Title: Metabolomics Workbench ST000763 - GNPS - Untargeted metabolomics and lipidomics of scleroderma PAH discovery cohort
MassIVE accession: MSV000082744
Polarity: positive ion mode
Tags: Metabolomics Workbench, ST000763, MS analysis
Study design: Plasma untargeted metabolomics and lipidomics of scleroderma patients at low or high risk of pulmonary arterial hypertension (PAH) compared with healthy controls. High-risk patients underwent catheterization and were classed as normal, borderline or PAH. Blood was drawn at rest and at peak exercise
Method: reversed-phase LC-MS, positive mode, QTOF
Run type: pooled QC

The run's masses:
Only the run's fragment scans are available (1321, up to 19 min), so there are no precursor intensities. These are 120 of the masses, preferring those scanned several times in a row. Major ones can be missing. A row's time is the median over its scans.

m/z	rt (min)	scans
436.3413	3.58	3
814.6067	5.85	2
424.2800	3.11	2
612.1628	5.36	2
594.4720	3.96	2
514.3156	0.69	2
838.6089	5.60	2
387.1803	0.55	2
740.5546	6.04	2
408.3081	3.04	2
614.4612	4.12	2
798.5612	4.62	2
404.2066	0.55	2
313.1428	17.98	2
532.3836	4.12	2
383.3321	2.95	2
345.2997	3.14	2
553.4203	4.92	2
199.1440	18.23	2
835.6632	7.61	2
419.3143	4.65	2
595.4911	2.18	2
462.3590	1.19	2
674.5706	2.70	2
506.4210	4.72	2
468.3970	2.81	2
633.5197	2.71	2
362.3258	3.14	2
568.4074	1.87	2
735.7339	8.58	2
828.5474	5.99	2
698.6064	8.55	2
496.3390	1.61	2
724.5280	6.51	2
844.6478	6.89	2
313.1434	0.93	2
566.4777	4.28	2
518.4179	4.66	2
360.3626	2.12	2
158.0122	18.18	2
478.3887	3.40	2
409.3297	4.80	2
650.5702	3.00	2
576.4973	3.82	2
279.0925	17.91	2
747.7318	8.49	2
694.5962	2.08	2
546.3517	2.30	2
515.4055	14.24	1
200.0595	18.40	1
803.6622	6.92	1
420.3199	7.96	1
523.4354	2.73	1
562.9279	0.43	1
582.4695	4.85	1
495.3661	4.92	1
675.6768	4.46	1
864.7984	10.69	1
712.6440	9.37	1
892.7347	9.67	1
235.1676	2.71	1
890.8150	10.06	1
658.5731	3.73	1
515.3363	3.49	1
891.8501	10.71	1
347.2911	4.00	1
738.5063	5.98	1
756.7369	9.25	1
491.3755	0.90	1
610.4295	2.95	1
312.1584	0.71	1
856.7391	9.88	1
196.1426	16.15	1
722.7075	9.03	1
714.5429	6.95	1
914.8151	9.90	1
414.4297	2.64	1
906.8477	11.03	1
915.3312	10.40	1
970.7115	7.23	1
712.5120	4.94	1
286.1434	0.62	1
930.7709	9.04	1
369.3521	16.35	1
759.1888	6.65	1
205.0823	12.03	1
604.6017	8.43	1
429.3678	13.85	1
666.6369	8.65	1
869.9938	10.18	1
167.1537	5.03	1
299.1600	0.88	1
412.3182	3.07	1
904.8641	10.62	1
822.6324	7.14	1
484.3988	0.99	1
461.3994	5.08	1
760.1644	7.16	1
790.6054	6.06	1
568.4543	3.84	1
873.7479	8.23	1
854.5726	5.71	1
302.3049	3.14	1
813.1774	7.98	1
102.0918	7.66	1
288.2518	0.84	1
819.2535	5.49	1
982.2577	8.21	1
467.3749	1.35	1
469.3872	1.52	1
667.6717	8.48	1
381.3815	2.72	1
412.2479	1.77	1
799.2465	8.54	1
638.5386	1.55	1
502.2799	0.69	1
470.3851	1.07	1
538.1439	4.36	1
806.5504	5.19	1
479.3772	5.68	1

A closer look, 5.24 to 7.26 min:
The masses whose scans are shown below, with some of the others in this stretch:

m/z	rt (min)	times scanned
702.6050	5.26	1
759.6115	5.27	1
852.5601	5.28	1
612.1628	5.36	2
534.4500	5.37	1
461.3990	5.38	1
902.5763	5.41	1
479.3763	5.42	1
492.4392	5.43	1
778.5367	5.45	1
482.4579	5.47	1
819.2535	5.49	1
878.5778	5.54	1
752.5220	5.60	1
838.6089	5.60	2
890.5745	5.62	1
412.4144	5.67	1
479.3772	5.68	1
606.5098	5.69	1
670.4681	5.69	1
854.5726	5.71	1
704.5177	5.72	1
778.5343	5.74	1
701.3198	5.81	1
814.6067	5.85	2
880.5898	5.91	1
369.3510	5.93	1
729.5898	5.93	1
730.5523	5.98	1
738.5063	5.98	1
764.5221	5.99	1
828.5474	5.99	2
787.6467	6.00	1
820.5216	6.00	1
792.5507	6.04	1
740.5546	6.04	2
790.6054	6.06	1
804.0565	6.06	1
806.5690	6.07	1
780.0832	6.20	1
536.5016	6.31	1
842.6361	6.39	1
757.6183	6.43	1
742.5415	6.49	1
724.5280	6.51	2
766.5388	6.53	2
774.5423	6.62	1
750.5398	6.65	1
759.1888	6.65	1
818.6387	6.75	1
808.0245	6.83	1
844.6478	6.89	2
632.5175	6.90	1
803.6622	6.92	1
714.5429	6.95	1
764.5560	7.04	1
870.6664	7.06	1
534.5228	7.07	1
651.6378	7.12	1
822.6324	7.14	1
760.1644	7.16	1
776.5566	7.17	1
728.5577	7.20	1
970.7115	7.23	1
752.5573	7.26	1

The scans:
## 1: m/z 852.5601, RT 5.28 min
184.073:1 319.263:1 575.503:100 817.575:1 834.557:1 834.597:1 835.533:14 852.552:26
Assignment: Fragments: 835.533 C43H80O13P+, 575.503 C37H67O4+. Lipid: PI 34:2 (C43H79O13P, [M+NH4]+).

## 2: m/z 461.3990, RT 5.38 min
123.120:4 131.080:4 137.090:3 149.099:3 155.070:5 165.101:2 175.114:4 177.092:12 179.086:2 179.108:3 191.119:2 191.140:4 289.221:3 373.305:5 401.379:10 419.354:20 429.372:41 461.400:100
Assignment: Neutral losses: C3H6 to 419.354, C2H4O2 to 401.379. Peaks explained: 429.372 C29H49O2+, 419.354 C27H47O3+, 177.092 C11H13O2+. Ion formula probably C30H53O3+.
Chance of each structure for C30H52O3 [M+H]+:
- COC1Cc2c(C)c(O)c(C)c(C)c2OC1(C)CCCC(C)CCCC(C)CCCC(C)C 10%
- COCc1c(C)c(C)c(O)c2c1OC(C)(CCCC(C)CCCC(C)CCCC(C)C)CC2 10%
- COCc1c(C)c2c(c(C)c1O)CCC(C)(CCCC(C)CCCC(C)CCCC(C)C)O2 5%
- COC1(OC)CCC2(C)C(C1)C(=O)CC1C2CCC2(C)C(C(C)CCC(C)C(C)C)CCC12 4%
- not listed 71%

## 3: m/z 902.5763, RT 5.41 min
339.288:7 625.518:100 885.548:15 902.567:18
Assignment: Assigned ions: 885.548 C47H82O13P+, 339.288 C21H39O3+. C47H85NO13P+; most likely C47H81O13P as [M+NH4]+. No structure assigned. Class: Glycerophospholipids.

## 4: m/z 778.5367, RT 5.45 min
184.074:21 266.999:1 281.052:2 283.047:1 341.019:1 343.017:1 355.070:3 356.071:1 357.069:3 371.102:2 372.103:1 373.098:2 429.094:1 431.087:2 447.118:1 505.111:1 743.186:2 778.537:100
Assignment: PC 36:6, C44H76NO8P, [M+H]+; phosphatidylcholine by its class-specific fragments.

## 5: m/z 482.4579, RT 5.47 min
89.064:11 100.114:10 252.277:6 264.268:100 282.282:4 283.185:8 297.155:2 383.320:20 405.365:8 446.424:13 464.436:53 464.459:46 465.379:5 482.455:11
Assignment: ceramide; Cer 18:1;O2/12:0; C30H59NO3; [M+H]+.

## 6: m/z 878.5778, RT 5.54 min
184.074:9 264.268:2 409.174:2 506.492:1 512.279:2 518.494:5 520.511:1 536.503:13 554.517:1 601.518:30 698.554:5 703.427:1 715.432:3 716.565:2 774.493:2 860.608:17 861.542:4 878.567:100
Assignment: Assigned product ions: 774.493 C40H73NO11P+, 698.554 C40H77NO6P+, 601.518 C39H69O4+, 536.503 C34H66NO3+, 518.494 C34H64NO2+, 184.074 C5H15NO4P+. The ion is C45H85NO13P+.

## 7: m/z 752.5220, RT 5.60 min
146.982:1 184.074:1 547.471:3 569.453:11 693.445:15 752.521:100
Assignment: Fragment formulas: 693.445 C37H67NaO8P+, 146.982 C2H5NaO4P+. C40H76NNaO8P+; most likely C40H76NO8P as [M+Na]+. No structure assigned. Class: Glycerophospholipids.

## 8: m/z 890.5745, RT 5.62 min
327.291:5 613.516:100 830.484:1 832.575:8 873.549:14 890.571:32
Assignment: Assigned product ions: 873.549 C46H82O13P+, 832.575 C44H83NO11P+, 327.291 C20H39O3+. PI 37:4, C46H81O13P, [M+NH4]+; phosphatidylinositol by its class-specific fragments.

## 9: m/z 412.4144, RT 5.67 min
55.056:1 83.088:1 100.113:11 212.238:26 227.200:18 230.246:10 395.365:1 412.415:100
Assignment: Assigned product ions: 227.200 C14H27O2+, 212.238 C14H30N+, 100.113 C6H14N+. C26H54NO2+; most likely C26H53NO2 as [M+H]+. No structure assigned.
Chance of each structure for C26H53NO2 [M+H]+:
- N-dodecyl-N-(2-hydroxyethyl)dodecanamide, CCCCCCCCCCCCN(CCO)C(=O)CCCCCCCCCCC 18%
- CCCCCCCCCCCCNCCOC(=O)CCCCCCCCCCC (in silico) 5%
- not listed 77%

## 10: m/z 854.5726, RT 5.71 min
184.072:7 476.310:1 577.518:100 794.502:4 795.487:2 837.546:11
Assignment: PI 34:1, C43H81O13P, [M+NH4]+; phosphatidylinositol by its class-specific fragments.

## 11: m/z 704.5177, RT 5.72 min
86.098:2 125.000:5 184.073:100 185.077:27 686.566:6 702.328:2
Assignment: Assigned product ions: 184.073 C5H15NO4P+, 125.000 C2H6O4P+. Level 3: PC 30:1 | C38H74NO8P | [M+H]+.

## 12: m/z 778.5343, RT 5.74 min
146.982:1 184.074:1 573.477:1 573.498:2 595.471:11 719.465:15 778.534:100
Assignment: Neutral losses: C3H9N to 719.465. Fragments: 719.465 C39H69NaO8P+, 146.982 C2H5NaO4P+. Ion formula probably C42H78NNaO8P+.

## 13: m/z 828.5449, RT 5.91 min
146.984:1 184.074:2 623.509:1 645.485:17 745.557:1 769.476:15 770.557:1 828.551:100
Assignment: C46H80NNaO8P+; most likely C46H80NO8P as [M+Na]+. No structure assigned.

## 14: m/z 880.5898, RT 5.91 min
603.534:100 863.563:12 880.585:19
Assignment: Fragment formulas: 863.563 C45H84O13P+, 603.534 C39H71O4+. C45H87NO13P+; most likely C45H83O13P as [M+NH4]+. No structure assigned.

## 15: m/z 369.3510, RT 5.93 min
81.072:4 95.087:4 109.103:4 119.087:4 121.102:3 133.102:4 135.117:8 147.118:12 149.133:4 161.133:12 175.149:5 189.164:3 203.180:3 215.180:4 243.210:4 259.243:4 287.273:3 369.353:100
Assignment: Assigned product ions: 243.210 C18H27+, 175.149 C13H19+, 161.133 C12H17+, 149.133 C11H17+, 147.118 C11H15+, 135.117 C10H15+. The ion is C27H45+.

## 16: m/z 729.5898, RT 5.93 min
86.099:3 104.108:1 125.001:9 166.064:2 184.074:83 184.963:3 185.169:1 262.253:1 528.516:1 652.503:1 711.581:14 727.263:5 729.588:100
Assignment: Assigned ions: 711.581 C41H80N2O5P+, 184.074 C5H15NO4P+. Level 3: SM 36:2;O2 | C41H81N2O6P | [M+H]+.

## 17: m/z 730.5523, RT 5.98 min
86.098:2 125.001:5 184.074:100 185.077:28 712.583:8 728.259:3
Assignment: Ion formula probably C44H77NO5P+. This ion alone may not settle the call.

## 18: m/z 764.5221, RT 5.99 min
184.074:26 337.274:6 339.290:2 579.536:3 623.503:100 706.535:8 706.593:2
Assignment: Neutral losses: C2H8NO4P to 623.503. Assigned product ions: 337.274 C21H37O3+, 184.074 C5H15NO4P+. The ion is C43H75NO8P+.

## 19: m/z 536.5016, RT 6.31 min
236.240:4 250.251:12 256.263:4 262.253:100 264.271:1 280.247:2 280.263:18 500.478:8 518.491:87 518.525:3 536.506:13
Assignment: Neutral losses: H2O to 518.491. Ranked ion formulas (unconfirmed): C34H66NO3+ 0.93. If right, neutral C34H65NO3, [M+H]+. Assuming C34H66NO3+: assigned product ions: 280.263 C18H34NO+, 262.253 C18H32N+. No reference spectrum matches.

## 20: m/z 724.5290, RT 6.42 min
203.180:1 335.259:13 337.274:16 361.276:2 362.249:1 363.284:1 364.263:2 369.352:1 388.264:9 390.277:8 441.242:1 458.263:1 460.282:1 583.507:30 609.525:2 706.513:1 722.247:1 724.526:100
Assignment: Fragments: 583.507 C39H67O3+, 337.274 C21H37O3+. A weak lead: PE O-36:5, C41H74NO7P, [M+H]+.

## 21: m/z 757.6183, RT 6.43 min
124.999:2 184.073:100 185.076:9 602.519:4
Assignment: C43H86N2O6P+; most likely C43H85N2O6P as [M+H]+. No structure assigned. Class: Sphingolipids.

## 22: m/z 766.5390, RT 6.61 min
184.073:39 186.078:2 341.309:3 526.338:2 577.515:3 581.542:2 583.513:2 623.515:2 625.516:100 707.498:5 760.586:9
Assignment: The ion is C43H77NO8P+.

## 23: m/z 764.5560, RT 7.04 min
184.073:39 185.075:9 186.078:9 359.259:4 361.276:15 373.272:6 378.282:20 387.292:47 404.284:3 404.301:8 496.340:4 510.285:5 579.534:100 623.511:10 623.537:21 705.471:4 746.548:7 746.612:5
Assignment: Fragment formulas: 579.534 C37H71O4+, 387.292 C25H39O3+, 184.073 C5H15NO4P+. The ion is C44H79NO7P+.

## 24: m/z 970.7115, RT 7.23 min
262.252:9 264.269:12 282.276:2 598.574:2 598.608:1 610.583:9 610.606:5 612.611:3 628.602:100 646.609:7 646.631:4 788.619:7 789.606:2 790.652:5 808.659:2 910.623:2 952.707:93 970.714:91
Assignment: Tentative: Hex2Cer 42:3;O2 (C54H99NO13, [M+H]+).

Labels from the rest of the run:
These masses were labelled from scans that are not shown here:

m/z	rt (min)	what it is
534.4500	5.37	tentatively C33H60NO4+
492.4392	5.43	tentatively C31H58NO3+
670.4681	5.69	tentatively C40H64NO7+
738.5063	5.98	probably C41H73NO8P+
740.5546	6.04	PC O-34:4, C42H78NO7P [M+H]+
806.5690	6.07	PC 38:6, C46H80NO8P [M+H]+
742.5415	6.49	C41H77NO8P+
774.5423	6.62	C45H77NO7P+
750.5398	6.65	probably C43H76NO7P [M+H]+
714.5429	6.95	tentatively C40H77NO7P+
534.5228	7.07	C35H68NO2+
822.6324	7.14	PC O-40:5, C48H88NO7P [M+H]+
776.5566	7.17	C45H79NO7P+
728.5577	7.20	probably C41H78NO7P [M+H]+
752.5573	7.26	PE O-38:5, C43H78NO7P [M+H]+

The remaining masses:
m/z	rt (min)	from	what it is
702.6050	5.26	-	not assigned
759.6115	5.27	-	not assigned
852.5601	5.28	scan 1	PI 34:2, C43H79O13P [M+NH4]+
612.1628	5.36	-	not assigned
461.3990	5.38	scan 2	tentatively C30H53O3+
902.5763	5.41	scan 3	probably C47H81O13P [M+NH4]+
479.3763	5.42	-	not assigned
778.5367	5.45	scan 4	PC 36:6, C44H76NO8P [M+H]+
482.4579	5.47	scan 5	Cer 18:1;O2/12:0, C30H59NO3 [M+H]+
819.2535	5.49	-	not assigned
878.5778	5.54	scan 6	C45H85NO13P+
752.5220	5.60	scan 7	probably C40H76NO8P [M+Na]+
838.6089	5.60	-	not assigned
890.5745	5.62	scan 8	PI 37:4, C46H81O13P [M+NH4]+
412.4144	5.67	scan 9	probably C26H53NO2 [M+H]+
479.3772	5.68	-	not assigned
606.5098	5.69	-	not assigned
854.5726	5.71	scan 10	PI 34:1, C43H81O13P [M+NH4]+
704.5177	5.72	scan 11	PC 30:1, C38H74NO8P [M+H]+
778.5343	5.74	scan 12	tentatively C42H78NNaO8P+
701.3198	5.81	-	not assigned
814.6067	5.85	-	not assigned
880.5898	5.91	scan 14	probably C45H83O13P [M+NH4]+
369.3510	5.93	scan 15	C27H45+
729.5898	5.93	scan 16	SM 36:2;O2, C41H81N2O6P [M+H]+
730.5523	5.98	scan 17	tentatively C44H77NO5P+
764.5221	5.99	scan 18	probably C43H75NO8P+
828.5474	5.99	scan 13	probably C46H80NO8P [M+Na]+
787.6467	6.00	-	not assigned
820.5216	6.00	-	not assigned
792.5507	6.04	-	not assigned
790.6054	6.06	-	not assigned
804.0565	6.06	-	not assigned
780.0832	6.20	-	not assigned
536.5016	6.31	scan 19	not assigned
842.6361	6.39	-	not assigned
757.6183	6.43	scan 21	probably C43H85N2O6P [M+H]+
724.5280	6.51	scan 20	tentatively PE O-36:5, C41H74NO7P [M+H]+
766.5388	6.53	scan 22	probably C43H77NO8P+
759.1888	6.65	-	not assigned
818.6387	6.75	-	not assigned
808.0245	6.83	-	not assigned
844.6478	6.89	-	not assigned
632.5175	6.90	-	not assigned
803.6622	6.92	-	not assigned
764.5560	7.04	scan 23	C44H79NO7P+
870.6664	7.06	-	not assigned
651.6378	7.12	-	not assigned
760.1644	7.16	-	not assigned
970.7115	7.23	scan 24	tentatively Hex2Cer 42:3;O2 or an isomer, C54H99NO13 [M+H]+